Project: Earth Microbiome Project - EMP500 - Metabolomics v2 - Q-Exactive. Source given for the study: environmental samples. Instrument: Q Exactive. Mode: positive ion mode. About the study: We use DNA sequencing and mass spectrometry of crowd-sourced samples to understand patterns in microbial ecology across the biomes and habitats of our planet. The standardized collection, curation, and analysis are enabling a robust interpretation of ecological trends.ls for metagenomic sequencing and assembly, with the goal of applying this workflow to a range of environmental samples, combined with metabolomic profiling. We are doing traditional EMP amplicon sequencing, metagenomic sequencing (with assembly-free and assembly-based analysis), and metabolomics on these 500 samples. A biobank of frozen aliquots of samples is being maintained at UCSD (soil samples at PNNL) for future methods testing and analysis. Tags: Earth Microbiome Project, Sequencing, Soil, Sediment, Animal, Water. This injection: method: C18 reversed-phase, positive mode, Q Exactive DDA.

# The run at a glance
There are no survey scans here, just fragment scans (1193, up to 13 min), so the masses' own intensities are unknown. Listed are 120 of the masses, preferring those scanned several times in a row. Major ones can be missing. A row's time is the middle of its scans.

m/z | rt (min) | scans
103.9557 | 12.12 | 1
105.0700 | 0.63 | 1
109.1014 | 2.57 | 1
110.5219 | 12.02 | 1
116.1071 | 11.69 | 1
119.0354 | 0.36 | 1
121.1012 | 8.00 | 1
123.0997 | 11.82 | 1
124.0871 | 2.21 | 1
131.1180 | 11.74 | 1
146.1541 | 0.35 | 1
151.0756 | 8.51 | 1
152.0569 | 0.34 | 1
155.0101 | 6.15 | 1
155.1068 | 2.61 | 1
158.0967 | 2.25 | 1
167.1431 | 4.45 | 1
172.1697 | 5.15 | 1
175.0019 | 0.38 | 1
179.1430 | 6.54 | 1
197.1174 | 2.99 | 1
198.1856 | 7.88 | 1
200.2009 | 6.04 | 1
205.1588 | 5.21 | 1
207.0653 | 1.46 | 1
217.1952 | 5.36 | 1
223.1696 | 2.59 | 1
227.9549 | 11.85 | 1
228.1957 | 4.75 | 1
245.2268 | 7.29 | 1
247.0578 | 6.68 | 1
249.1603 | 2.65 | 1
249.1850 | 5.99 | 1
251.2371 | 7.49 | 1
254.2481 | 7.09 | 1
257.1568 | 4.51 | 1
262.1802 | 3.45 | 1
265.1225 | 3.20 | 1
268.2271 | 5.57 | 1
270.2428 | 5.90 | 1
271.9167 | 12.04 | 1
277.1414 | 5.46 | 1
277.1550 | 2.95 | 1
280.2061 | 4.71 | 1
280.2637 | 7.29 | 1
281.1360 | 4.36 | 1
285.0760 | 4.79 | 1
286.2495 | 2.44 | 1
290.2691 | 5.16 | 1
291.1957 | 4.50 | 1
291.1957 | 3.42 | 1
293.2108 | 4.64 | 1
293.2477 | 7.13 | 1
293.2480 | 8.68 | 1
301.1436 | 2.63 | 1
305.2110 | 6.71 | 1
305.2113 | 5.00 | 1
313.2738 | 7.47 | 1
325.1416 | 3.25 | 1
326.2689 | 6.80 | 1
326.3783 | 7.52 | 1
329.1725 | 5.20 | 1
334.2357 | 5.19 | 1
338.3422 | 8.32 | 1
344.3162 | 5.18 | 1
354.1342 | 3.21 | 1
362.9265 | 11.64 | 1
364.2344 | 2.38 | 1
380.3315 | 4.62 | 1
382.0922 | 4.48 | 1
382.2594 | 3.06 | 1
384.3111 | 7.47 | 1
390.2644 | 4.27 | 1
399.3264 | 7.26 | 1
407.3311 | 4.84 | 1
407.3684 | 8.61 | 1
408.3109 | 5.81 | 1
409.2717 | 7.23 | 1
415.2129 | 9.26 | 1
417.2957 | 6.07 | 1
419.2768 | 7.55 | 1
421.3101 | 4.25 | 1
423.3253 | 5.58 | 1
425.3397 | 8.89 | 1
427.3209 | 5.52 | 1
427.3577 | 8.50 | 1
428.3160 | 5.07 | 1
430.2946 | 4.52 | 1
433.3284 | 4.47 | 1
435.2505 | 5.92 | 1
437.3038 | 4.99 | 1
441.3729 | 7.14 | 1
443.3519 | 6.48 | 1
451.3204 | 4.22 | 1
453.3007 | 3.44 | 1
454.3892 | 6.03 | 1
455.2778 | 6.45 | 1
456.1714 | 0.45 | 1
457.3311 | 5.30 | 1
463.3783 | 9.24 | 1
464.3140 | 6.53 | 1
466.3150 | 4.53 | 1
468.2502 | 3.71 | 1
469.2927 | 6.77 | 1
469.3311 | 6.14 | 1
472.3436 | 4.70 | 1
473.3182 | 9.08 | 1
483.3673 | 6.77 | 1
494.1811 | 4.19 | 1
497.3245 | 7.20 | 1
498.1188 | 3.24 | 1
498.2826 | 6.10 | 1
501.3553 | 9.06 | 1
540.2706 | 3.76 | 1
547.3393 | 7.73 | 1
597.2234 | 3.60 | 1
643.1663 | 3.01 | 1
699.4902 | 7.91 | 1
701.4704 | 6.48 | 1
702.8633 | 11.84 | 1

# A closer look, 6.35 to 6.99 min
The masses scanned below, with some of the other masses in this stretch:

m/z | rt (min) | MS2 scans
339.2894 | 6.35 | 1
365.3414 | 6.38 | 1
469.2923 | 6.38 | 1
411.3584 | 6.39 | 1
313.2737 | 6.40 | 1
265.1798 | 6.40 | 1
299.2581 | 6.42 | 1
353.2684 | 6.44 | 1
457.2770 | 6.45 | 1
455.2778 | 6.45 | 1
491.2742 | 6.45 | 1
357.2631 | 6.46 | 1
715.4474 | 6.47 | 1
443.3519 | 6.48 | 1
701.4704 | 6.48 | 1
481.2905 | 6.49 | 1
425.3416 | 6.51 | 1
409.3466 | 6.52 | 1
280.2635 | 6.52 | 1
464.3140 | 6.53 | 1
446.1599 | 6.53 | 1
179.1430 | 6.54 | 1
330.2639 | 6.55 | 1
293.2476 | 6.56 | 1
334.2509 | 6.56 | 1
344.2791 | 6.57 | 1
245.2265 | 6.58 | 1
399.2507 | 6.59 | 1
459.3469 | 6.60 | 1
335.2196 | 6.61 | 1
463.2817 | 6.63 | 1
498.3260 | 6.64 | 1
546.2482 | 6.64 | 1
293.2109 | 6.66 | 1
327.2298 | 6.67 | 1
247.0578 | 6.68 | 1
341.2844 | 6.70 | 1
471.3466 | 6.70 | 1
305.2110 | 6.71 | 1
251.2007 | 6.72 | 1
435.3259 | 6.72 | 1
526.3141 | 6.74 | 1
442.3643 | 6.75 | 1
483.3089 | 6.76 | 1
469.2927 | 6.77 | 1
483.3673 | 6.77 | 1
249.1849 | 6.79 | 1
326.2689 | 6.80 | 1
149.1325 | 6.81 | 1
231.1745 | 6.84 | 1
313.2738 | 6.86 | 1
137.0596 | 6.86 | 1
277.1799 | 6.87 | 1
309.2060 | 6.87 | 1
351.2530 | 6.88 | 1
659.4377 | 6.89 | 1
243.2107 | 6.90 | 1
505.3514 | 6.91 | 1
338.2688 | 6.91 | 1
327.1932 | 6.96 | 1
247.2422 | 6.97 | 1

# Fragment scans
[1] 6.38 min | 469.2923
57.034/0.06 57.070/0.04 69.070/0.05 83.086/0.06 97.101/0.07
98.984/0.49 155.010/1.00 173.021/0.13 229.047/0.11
Lipid LPG O-16:1 (C22H45O8P, [M+H]+); chains and positions are not fixed. Confidence 0.93.
Peak assignments:
  m/z 57.034 C3H5O+
  m/z 57.070 C4H9+
  m/z 69.070 C5H9+
  m/z 83.086 C6H11+
  m/z 97.101 C7H13+
  m/z 98.984 H4O4P+
  m/z 155.010 C3H8O5P+
  m/z 173.021 C3H10O6P+
  m/z 229.047 C6H14O7P+

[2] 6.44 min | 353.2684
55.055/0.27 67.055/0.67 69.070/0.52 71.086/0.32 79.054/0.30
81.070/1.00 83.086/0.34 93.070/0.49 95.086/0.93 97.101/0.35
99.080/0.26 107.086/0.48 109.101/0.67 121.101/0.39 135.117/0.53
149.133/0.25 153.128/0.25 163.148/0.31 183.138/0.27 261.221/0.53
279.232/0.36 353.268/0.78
Tentatively the lipid MG 18:3 (C21H36O4, [M+H]+). Confidence 0.56.
Peak assignments:
  m/z 55.055 C4H7+
  m/z 67.055 C5H7+
  m/z 69.070 C5H9+
  m/z 71.086 C5H11+
  m/z 79.054 C6H7+
  m/z 81.070 C6H9+
  m/z 83.086 C6H11+
  m/z 93.070 C7H9+
  m/z 95.086 C7H11+
  m/z 97.101 C7H13+
  m/z 99.080 C6H11O+
  m/z 107.086 C8H11+
  m/z 109.101 C8H13+
  m/z 149.133 C11H17+
  m/z 153.128 C10H17O+
  m/z 163.148 C12H19+
  m/z 183.138 C11H19O2+
  m/z 261.221 C18H29O+ loss of C3H8O3
  m/z 279.232 C18H31O2+ loss of C3H6O2
  m/z 353.268 C21H37O4+ precursor

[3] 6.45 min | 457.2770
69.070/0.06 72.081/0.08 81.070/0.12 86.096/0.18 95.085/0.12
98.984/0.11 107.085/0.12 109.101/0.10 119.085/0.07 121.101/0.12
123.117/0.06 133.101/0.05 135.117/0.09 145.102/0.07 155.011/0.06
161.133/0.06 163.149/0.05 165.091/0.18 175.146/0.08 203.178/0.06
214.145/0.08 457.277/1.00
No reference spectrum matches. No confident formula. By mass alone: 163.149 C12H19+, 161.133 C12H17+, 145.102 C11H13+, 123.117 C9H15+, 119.085 C9H11+, 109.101 C8H13+, 107.085 C8H11+, 95.085 C7H11+, 86.096 C5H12N+, 81.070 C6H9+, 72.081 C4H10N+, 69.070 C5H9+.

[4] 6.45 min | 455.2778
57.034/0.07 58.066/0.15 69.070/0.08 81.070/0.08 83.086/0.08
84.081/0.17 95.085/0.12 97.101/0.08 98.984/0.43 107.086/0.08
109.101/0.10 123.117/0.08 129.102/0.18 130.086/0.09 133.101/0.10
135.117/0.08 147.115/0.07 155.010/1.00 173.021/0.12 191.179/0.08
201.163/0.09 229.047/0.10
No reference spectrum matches. No confident formula. By mass alone: 130.086 C6H12NO2+, 129.102 C6H13N2O+, 123.117 C9H15+, 109.101 C8H13+, 107.086 C8H11+, 97.101 C7H13+, 95.085 C7H11+, 84.081 C5H10N+, 83.086 C6H11+, 81.070 C6H9+, 69.070 C5H9+, 58.066 C3H8N+, 57.034 C3H5O+.

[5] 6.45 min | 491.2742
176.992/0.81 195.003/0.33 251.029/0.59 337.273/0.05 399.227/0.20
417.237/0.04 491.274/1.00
Elutes with scan 1, and the two masses fit one molecule, C22H45O8P, as [M+H]+ there and [M+Na]+ here. Likely the lipid LPG O-16:1 (C22H45O8P, [M+Na]+). Confidence 0.70.
Peak assignments:
  m/z 176.992 C3H7NaO5P+
  m/z 195.003 C3H9NaO6P+
  m/z 251.029 C6H13NaO7P+
  m/z 399.227 C19H37NaO5P+ loss of C3H8O3
  m/z 417.237 C19H39NaO6P+ loss of C3H6O2
  m/z 491.274 C22H45NaO8P+ precursor

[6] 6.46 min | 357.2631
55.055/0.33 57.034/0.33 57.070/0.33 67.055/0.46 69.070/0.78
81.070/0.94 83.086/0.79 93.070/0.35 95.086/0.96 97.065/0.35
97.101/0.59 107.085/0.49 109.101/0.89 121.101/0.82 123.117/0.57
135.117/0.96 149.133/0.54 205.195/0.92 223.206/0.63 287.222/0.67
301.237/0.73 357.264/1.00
C20H37O5+; most likely C20H36O5 as [M+H]+. No structure assigned. Confidence 0.72.
Peak assignments:
  m/z 55.055 C4H7+
  m/z 57.034 C3H5O+
  m/z 57.070 C4H9+
  m/z 67.055 C5H7+
  m/z 69.070 C5H9+
  m/z 81.070 C6H9+
  m/z 83.086 C6H11+
  m/z 93.070 C7H9+
  m/z 95.086 C7H11+
  m/z 97.065 C6H9O+
  m/z 97.101 C7H13+
  m/z 107.085 C8H11+
  m/z 109.101 C8H13+
  m/z 123.117 C9H15+
  m/z 149.133 C11H17+
  m/z 205.195 C15H25+
  m/z 223.206 C15H27O+
  m/z 287.222 C16H31O4+ loss of C4H6O
  m/z 301.237 C17H33O4+ loss of C3H4O
  m/z 357.264 C20H37O5+ precursor

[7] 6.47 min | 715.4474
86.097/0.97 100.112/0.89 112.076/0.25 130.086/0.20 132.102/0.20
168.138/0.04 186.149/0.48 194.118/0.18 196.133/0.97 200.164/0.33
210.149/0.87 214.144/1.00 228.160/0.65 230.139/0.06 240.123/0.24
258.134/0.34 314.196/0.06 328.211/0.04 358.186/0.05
Tentative composition C35H63N4O11+. Confidence 0.59.
Peak assignments:
  m/z 86.097 C5H12N+
  m/z 100.112 C6H14N+
  m/z 112.076 C6H10NO+
  m/z 130.086 C6H12NO2+
  m/z 132.102 C6H14NO2+
  m/z 168.138 C10H18NO+
  m/z 186.149 C10H20NO2+
  m/z 194.118 C11H16NO2+
  m/z 196.133 C11H18NO2+
  m/z 200.164 C11H22NO2+
  m/z 210.149 C12H20NO2+
  m/z 214.144 C11H20NO3+
  m/z 228.160 C12H22NO3+
  m/z 230.139 C11H20NO4+
  m/z 240.123 C12H18NO4+
  m/z 258.134 C12H20NO5+
  m/z 314.196 C16H28NO5+
  m/z 328.211 C17H30NO5+
  m/z 358.186 C17H28NO7+

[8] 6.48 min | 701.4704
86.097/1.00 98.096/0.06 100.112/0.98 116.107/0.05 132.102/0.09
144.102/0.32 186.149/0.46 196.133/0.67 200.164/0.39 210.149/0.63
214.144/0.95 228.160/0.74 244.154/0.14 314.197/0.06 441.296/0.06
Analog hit: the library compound | CCC(C)C1C(=O)OC(C(C)C)C(=O)N(C)C(C(C)C)C(=O)OC(C(C)C)C(=O)N(C)C(C(C)C)C(=O)OC(CC(C)C)C(=O)N1C | [M+NH4]+ | delta +15.9949 | +O. That gives C35H61N3O10 ([M+NH4]+). Likely change: an extra oxygen (hydroxylated or oxidized form). The scaffold is a hypothesis.
Peak assignments:
  m/z 86.097 C5H12N+
  m/z 98.096 C6H12N+
  m/z 100.112 C6H14N+
  m/z 116.107 C6H14NO+
  m/z 186.149 C10H20NO2+
  m/z 196.133 C11H18NO2+
  m/z 200.164 C11H22NO2+
  m/z 210.149 C12H20NO2+
  m/z 214.144 C11H20NO3+
  m/z 228.160 C12H22NO3+
  m/z 244.154 C12H22NO4+
  m/z 441.296 C23H41N2O6+

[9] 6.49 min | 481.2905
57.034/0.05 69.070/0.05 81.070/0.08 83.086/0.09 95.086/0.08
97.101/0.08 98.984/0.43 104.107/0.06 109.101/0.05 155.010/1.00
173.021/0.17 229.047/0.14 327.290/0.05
Tentatively the lipid LPG O-17:2 (C23H45O8P, [M+H]+). Confidence 0.56.
Peak assignments:
  m/z 57.034 C3H5O+
  m/z 69.070 C5H9+
  m/z 81.070 C6H9+
  m/z 83.086 C6H11+
  m/z 95.086 C7H11+
  m/z 97.101 C7H13+
  m/z 98.984 H4O4P+
  m/z 109.101 C8H13+
  m/z 155.010 C3H8O5P+
  m/z 173.021 C3H10O6P+
  m/z 229.047 C6H14O7P+
  m/z 327.290 C20H39O3+

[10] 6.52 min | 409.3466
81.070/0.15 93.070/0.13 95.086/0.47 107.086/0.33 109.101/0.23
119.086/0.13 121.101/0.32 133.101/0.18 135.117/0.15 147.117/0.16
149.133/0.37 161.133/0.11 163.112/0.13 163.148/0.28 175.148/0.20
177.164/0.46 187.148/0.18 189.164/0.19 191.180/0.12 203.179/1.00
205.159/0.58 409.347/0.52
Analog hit: Ursolic acid | CC1CCC2(C(=O)O)CCC3(C)C(=CCC4C5(C)CCC(O)C(C)(C)C5CCC43C)C2C1C | [M+H-H2O]+ | delta -30.0106 | -CH2O. That gives C29H45O+. The link is tentative.
Peak assignments:
  m/z 81.070 C6H9+
  m/z 93.070 C7H9+
  m/z 95.086 C7H11+
  m/z 107.086 C8H11+
  m/z 109.101 C8H13+
  m/z 119.086 C9H11+
  m/z 147.117 C11H15+
  m/z 149.133 C11H17+
  m/z 161.133 C12H17+
  m/z 163.148 C12H19+
  m/z 175.148 C13H19+
  m/z 177.164 C13H21+
  m/z 187.148 C14H19+
  m/z 189.164 C14H21+
  m/z 191.180 C14H23+
  m/z 203.179 C15H23+
  m/z 205.159 C14H21O+
  m/z 409.347 C29H45O+ precursor

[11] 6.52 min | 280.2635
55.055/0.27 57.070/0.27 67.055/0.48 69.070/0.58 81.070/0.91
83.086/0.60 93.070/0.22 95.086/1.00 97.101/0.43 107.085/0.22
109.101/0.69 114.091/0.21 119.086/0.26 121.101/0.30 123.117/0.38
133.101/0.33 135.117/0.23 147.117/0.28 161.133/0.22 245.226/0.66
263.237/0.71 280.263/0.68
The ion is C18H34NO+. Confidence 1.00. Class: Fatty Acyls.
Peak assignments:
  m/z 55.055 C4H7+
  m/z 57.070 C4H9+
  m/z 67.055 C5H7+
  m/z 69.070 C5H9+
  m/z 81.070 C6H9+
  m/z 83.086 C6H11+
  m/z 93.070 C7H9+
  m/z 95.086 C7H11+
  m/z 97.101 C7H13+
  m/z 107.085 C8H11+
  m/z 109.101 C8H13+
  m/z 114.091 C6H12NO+
  m/z 119.086 C9H11+
  m/z 123.117 C9H15+
  m/z 147.117 C11H15+
  m/z 245.226 C18H29+ loss of H2O + NH3
  m/z 263.237 C18H31O+ loss of NH3
  m/z 280.263 C18H34NO+ precursor

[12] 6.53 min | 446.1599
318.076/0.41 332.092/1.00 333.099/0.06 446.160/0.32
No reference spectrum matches. Tentative formulas, best first: C18H28N3O8S+, score 0.13.

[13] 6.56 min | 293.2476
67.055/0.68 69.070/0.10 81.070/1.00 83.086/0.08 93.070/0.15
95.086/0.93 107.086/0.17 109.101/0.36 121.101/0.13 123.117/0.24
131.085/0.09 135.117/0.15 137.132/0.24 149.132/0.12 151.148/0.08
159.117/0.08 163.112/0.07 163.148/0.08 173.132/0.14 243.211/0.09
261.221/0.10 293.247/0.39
Tentatively the lipid FA 18:3 methyl ester (C19H32O2, [M+H]+). Confidence 0.59.
Peak assignments:
  m/z 67.055 C5H7+
  m/z 69.070 C5H9+
  m/z 81.070 C6H9+
  m/z 83.086 C6H11+
  m/z 93.070 C7H9+
  m/z 95.086 C7H11+
  m/z 107.086 C8H11+
  m/z 109.101 C8H13+
  m/z 123.117 C9H15+
  m/z 131.085 C10H11+
  m/z 137.132 C10H17+
  m/z 149.132 C11H17+
  m/z 151.148 C11H19+
  m/z 159.117 C12H15+
  m/z 163.112 C11H15O+
  m/z 163.148 C12H19+
  m/z 243.211 C18H27+
  m/z 261.221 C18H29O+ loss of CH4O
  m/z 293.247 C19H33O2+ precursor

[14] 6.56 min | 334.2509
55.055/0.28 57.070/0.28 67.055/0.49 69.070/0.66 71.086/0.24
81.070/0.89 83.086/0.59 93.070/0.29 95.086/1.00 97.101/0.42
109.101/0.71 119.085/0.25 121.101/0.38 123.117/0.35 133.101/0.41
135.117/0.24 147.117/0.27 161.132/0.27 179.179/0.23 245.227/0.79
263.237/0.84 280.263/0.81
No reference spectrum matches. No confident formula. By mass alone: 161.132 C12H17+, 147.117 C11H15+, 123.117 C9H15+, 119.085 C9H11+, 109.101 C8H13+, 97.101 C7H13+, 95.086 C7H11+, 93.070 C7H9+, 83.086 C6H11+, 81.070 C6H9+, 71.086 C5H11+, 69.070 C5H9+, 67.055 C5H7+, 57.070 C4H9+, 55.055 C4H7+.

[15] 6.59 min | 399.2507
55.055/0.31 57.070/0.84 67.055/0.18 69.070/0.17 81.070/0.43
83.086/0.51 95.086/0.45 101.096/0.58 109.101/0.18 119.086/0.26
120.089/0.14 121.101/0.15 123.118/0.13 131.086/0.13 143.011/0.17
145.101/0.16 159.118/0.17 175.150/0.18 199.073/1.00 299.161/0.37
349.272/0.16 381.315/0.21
[M+H]+ of C18H39O7P; best candidate, uncertain: Tri(butoxyethyl)phosphate, CCCCOCCOP(=O)(OCCOCCCC)OCCOCCCC. Confidence 0.66.
Candidates for C18H39O7P [M+H]+, with the chance of each:
  Tri(butoxyethyl)phosphate, CCCCOCCOP(=O)(OCCOCCCC)OCCOCCCC (0.66)
  tris[2-(2-methylpropoxy)ethyl] phosphate, CC(C)COCCOP(=O)(OCCOCC(C)C)OCCOCC(C)C (0.03)
  tris(2-butan-2-yloxyethyl) phosphate, CCC(C)OCCOP(=O)(OCCOC(C)CC)OCCOC(C)CC (0.03)
  not listed (0.28)
Peak assignments:
  m/z 55.055 C4H7+
  m/z 57.070 C4H9+
  m/z 67.055 C5H7+
  m/z 69.070 C5H9+
  m/z 81.070 C6H9+
  m/z 83.086 C6H11+
  m/z 95.086 C7H11+
  m/z 101.096 C6H13O+
  m/z 109.101 C8H13+
  m/z 119.086 C9H11+
  m/z 123.118 C9H15+
  m/z 131.086 C10H11+
  m/z 143.011 C2H8O5P+
  m/z 145.101 C11H13+
  m/z 159.118 C12H15+
  m/z 199.073 C6H16O5P+
  m/z 299.161 C12H28O6P+

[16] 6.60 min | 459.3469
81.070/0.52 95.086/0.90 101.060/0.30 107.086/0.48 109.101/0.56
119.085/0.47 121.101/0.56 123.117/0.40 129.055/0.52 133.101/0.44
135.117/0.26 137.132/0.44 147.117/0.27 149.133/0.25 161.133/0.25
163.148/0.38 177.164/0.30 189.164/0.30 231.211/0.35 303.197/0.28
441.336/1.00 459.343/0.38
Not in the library, but it fragments like Alpha-Boswellic acid (CC1(C)CCC2(C)CCC3(C)C(=CCC4C5(C)CCC(O)C(C)(C(=O)O)C5CCC43C)C2C1) offset by +1.9793 = +O -CH2. Likely C29H46O4, observed as [M+H]+. The scaffold is a hypothesis.
Peak assignments:
  m/z 81.070 C6H9+
  m/z 95.086 C7H11+
  m/z 107.086 C8H11+
  m/z 109.101 C8H13+
  m/z 119.085 C9H11+
  m/z 123.117 C9H15+
  m/z 137.132 C10H17+
  m/z 147.117 C11H15+
  m/z 149.133 C11H17+
  m/z 161.133 C12H17+
  m/z 163.148 C12H19+
  m/z 177.164 C13H21+
  m/z 189.164 C14H21+
  m/z 231.211 C17H27+
  m/z 441.336 C29H45O3+ loss of H2O
  m/z 459.343 C29H47O4+ precursor

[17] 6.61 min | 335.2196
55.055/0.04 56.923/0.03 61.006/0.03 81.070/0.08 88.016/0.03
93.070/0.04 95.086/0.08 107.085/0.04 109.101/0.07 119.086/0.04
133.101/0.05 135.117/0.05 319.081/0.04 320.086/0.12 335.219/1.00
The ion is C18H32NaO4+. This ion alone may not settle the call. Confidence 0.92.
Peak assignments:
  m/z 55.055 C4H7+
  m/z 81.070 C6H9+
  m/z 93.070 C7H9+
  m/z 95.086 C7H11+
  m/z 107.085 C8H11+
  m/z 109.101 C8H13+
  m/z 119.086 C9H11+
  m/z 335.219 C18H32NaO4+ precursor

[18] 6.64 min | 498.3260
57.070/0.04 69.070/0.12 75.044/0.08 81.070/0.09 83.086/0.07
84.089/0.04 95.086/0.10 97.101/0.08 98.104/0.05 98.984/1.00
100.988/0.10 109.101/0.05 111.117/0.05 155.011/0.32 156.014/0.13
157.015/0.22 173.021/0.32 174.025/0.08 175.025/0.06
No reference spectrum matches. No confident formula. By mass alone: 109.101 C8H13+, 97.101 C7H13+, 95.086 C7H11+, 83.086 C6H11+, 81.070 C6H9+, 75.044 C3H7O2+, 69.070 C5H9+.

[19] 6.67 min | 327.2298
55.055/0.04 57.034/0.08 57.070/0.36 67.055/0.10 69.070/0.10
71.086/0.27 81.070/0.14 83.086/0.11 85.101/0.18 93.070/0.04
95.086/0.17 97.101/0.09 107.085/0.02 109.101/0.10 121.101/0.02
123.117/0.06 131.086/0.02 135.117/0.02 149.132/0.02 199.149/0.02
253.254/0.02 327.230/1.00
Tentative composition C20H32NaO2+. This ion alone may not settle the call. Confidence 0.79.
Peak assignments:
  m/z 55.055 C4H7+
  m/z 57.034 C3H5O+
  m/z 57.070 C4H9+
  m/z 67.055 C5H7+
  m/z 69.070 C5H9+
  m/z 71.086 C5H11+
  m/z 81.070 C6H9+
  m/z 83.086 C6H11+
  m/z 85.101 C6H13+
  m/z 93.070 C7H9+
  m/z 95.086 C7H11+
  m/z 97.101 C7H13+
  m/z 107.085 C8H11+
  m/z 109.101 C8H13+
  m/z 123.117 C9H15+
  m/z 131.086 C10H11+
  m/z 149.132 C11H17+
  m/z 199.149 C15H19+
  m/z 327.230 C20H32NaO2+ precursor

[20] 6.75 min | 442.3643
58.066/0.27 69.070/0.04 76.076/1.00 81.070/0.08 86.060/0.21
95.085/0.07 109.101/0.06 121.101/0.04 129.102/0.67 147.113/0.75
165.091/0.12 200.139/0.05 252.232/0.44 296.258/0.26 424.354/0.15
C24H48N3O4+; most likely C24H47N3O4 as [M+H]+. No structure assigned. Confidence 0.83. Class: Carboxylic acids and derivatives.
Peak assignments:
  m/z 58.066 C3H8N+
  m/z 69.070 C5H9+
  m/z 76.076 C3H10NO+
  m/z 81.070 C6H9+
  m/z 86.060 C4H8NO+
  m/z 95.085 C7H11+
  m/z 109.101 C8H13+
  m/z 129.102 C6H13N2O+
  m/z 147.113 C6H15N2O2+
  m/z 165.091 C10H13O2+
  m/z 200.139 C9H18N3O2+
  m/z 252.232 C16H30NO+
  m/z 296.258 C18H34NO2+
  m/z 424.354 C24H46N3O3+ loss of H2O

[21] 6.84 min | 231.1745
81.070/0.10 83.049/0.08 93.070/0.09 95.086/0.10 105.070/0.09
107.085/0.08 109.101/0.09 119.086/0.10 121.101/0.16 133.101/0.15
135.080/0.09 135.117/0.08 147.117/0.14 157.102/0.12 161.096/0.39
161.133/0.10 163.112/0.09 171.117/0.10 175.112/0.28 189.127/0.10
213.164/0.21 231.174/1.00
Level 3: related to the [M+H]+ ion of Nootkatone, C=C(C)C1CCC2=CC(=O)CC(C)C2(C)C1, with +C (+12.0000 Da). Formula C16H22O, [M+H]+. The link is tentative.
Peak assignments:
  m/z 81.070 C6H9+
  m/z 83.049 C5H7O+
  m/z 93.070 C7H9+
  m/z 95.086 C7H11+
  m/z 105.070 C8H9+
  m/z 107.085 C8H11+
  m/z 109.101 C8H13+
  m/z 119.086 C9H11+
  m/z 135.080 C9H11O+ loss of C7H12
  m/z 147.117 C11H15+ loss of C5H8O
  m/z 157.102 C12H13+ loss of C4H10O
  m/z 161.096 C11H13O+ loss of C5H10
  m/z 161.133 C12H17+ loss of C4H6O
  m/z 163.112 C11H15O+ loss of C5H8
  m/z 171.117 C13H15+ loss of C3H8O
  m/z 175.112 C12H15O+ loss of C4H8
  m/z 189.127 C13H17O+ loss of C3H6
  m/z 213.164 C16H21+ loss of H2O
  m/z 231.174 C16H23O+ precursor

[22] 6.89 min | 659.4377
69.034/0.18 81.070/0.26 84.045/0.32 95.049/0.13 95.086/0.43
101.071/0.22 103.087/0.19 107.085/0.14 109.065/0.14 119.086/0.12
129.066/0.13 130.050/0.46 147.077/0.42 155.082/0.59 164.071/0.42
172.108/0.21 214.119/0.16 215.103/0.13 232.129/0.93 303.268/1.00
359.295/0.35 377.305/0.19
Tentatively Fusaristatin A, C=C1NC(=O)C(C)C(CCC(C)C(=O)C=CC(C)=CCCC(C)CCCCCC)OC(=O)C(CCC(N)=O)NC(=O)C(C)CNC1=O or a related isomer (C36H58N4O7, [M+H]+). Confidence 0.68.
Peak assignments:
  m/z 69.034 C4H5O+
  m/z 81.070 C6H9+
  m/z 84.045 C4H6NO+
  m/z 95.049 C6H7O+
  m/z 95.086 C7H11+
  m/z 101.071 C4H9N2O+
  m/z 103.087 C4H11N2O+
  m/z 107.085 C8H11+
  m/z 109.065 C7H9O+
  m/z 119.086 C9H11+
  m/z 129.066 C5H9N2O2+
  m/z 130.050 C5H8NO3+
  m/z 147.077 C5H11N2O3+
  m/z 155.082 C7H11N2O2+
  m/z 164.071 C9H10NO2+
  m/z 172.108 C7H14N3O2+
  m/z 214.119 C9H16N3O3+
  m/z 215.103 C9H15N2O4+
  m/z 232.129 C9H18N3O4+
  m/z 303.268 C21H35O+
  m/z 359.295 C24H39O2+
  m/z 377.305 C24H41O3+

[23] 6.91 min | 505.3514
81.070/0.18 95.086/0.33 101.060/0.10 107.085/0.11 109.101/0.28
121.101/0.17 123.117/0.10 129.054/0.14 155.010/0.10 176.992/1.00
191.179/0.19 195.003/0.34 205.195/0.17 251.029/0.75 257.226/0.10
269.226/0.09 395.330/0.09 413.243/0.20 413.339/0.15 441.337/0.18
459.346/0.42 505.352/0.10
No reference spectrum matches. No confident formula. Neutral losses: CH2O2 to 459.346. By mass alone: 129.054 C6H9O3+, 123.117 C9H15+, 109.101 C8H13+, 107.085 C8H11+, 101.060 C5H9O2+, 95.086 C7H11+, 81.070 C6H9+.

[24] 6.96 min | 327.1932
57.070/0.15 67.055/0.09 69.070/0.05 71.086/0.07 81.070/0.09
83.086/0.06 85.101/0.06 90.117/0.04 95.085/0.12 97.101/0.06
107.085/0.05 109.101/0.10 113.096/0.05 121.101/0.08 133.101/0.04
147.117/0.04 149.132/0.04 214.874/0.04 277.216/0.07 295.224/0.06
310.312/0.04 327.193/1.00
The ion is C19H28NaO3+. This ion alone may not settle the call. Confidence 0.94.
Peak assignments:
  m/z 57.070 C4H9+
  m/z 67.055 C5H7+
  m/z 69.070 C5H9+
  m/z 71.086 C5H11+
  m/z 81.070 C6H9+
  m/z 83.086 C6H11+
  m/z 85.101 C6H13+
  m/z 95.085 C7H11+
  m/z 97.101 C7H13+
  m/z 107.085 C8H11+
  m/z 109.101 C8H13+
  m/z 113.096 C7H13O+
  m/z 147.117 C11H15+
  m/z 149.132 C11H17+
  m/z 327.193 C19H28NaO3+ precursor

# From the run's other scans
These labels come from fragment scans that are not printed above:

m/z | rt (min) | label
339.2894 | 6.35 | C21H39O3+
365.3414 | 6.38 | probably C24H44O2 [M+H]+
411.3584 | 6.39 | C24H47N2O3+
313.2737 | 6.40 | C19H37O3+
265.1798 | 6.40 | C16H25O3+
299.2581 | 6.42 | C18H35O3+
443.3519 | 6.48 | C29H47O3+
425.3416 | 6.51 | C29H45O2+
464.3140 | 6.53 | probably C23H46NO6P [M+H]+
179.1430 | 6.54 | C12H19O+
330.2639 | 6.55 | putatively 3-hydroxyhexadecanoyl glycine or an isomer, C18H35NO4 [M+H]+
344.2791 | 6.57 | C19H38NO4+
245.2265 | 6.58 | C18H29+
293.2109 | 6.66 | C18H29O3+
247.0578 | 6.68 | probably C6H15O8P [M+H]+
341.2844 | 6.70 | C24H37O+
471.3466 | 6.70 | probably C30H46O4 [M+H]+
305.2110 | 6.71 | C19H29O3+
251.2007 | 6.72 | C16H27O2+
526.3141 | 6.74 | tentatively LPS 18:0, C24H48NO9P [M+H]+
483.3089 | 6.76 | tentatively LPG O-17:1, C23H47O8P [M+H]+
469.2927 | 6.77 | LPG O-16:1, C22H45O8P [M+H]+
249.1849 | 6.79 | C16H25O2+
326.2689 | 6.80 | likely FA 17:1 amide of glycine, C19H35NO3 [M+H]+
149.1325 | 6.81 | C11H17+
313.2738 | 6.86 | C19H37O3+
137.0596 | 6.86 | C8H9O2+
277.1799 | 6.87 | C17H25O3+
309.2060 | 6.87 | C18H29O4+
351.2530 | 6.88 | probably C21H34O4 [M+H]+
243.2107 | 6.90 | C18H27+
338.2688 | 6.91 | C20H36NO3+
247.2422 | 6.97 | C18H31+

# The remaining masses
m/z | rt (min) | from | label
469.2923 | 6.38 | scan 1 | LPG O-16:1, C22H45O8P [M+H]+
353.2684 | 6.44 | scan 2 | tentatively MG 18:3, C21H36O4 [M+H]+
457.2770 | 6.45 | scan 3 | unassigned
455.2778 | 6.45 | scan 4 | unassigned
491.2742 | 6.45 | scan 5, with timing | probably [M+Na]+ of the molecule that gives 469.2923 (LPG O-16:1)
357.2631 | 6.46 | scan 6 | probably C20H36O5 [M+H]+
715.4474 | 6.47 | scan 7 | tentatively C35H63N4O11+
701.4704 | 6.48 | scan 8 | probably C35H61N3O10 [M+NH4]+
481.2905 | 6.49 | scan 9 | tentatively LPG O-17:2, C23H45O8P [M+H]+
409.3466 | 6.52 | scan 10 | C29H45O+
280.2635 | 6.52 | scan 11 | C18H34NO+
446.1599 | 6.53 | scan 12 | unassigned
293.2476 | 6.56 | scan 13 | tentatively FA 18:3 methyl ester, C19H32O2 [M+H]+
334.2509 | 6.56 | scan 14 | unassigned
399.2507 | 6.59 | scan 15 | tentatively Tri(butoxyethyl)phosphate, C18H39O7P [M+H]+, usually a lab contaminant
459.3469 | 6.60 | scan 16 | probably C29H46O4 [M+H]+
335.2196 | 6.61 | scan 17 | probably C18H32NaO4+
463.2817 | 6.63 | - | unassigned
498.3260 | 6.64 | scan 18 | unassigned
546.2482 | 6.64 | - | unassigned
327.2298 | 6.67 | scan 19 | tentatively C20H32NaO2+
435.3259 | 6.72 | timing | probably [M+H-2H2O]+ of the molecule that gives 471.3466 (C30H46O4)
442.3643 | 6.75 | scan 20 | probably C24H47N3O4 [M+H]+
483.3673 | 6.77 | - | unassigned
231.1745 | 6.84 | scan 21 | probably C16H22O [M+H]+
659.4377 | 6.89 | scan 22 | tentatively Fusaristatin A or an isomer, C36H58N4O7 [M+H]+
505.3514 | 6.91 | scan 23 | unassigned
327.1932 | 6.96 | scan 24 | probably C19H28NaO3+

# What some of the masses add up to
- At 6.38 min, 2 masses probably come from one molecule, LPG O-16:1 (C22H45O8P): 469.2923 [M+H]+ and 491.2742 [M+Na]+.
- At 6.70 min, 2 masses probably come from one molecule, C30H46O4: 471.3466 [M+H]+ and 435.3259 [M+H-2H2O]+.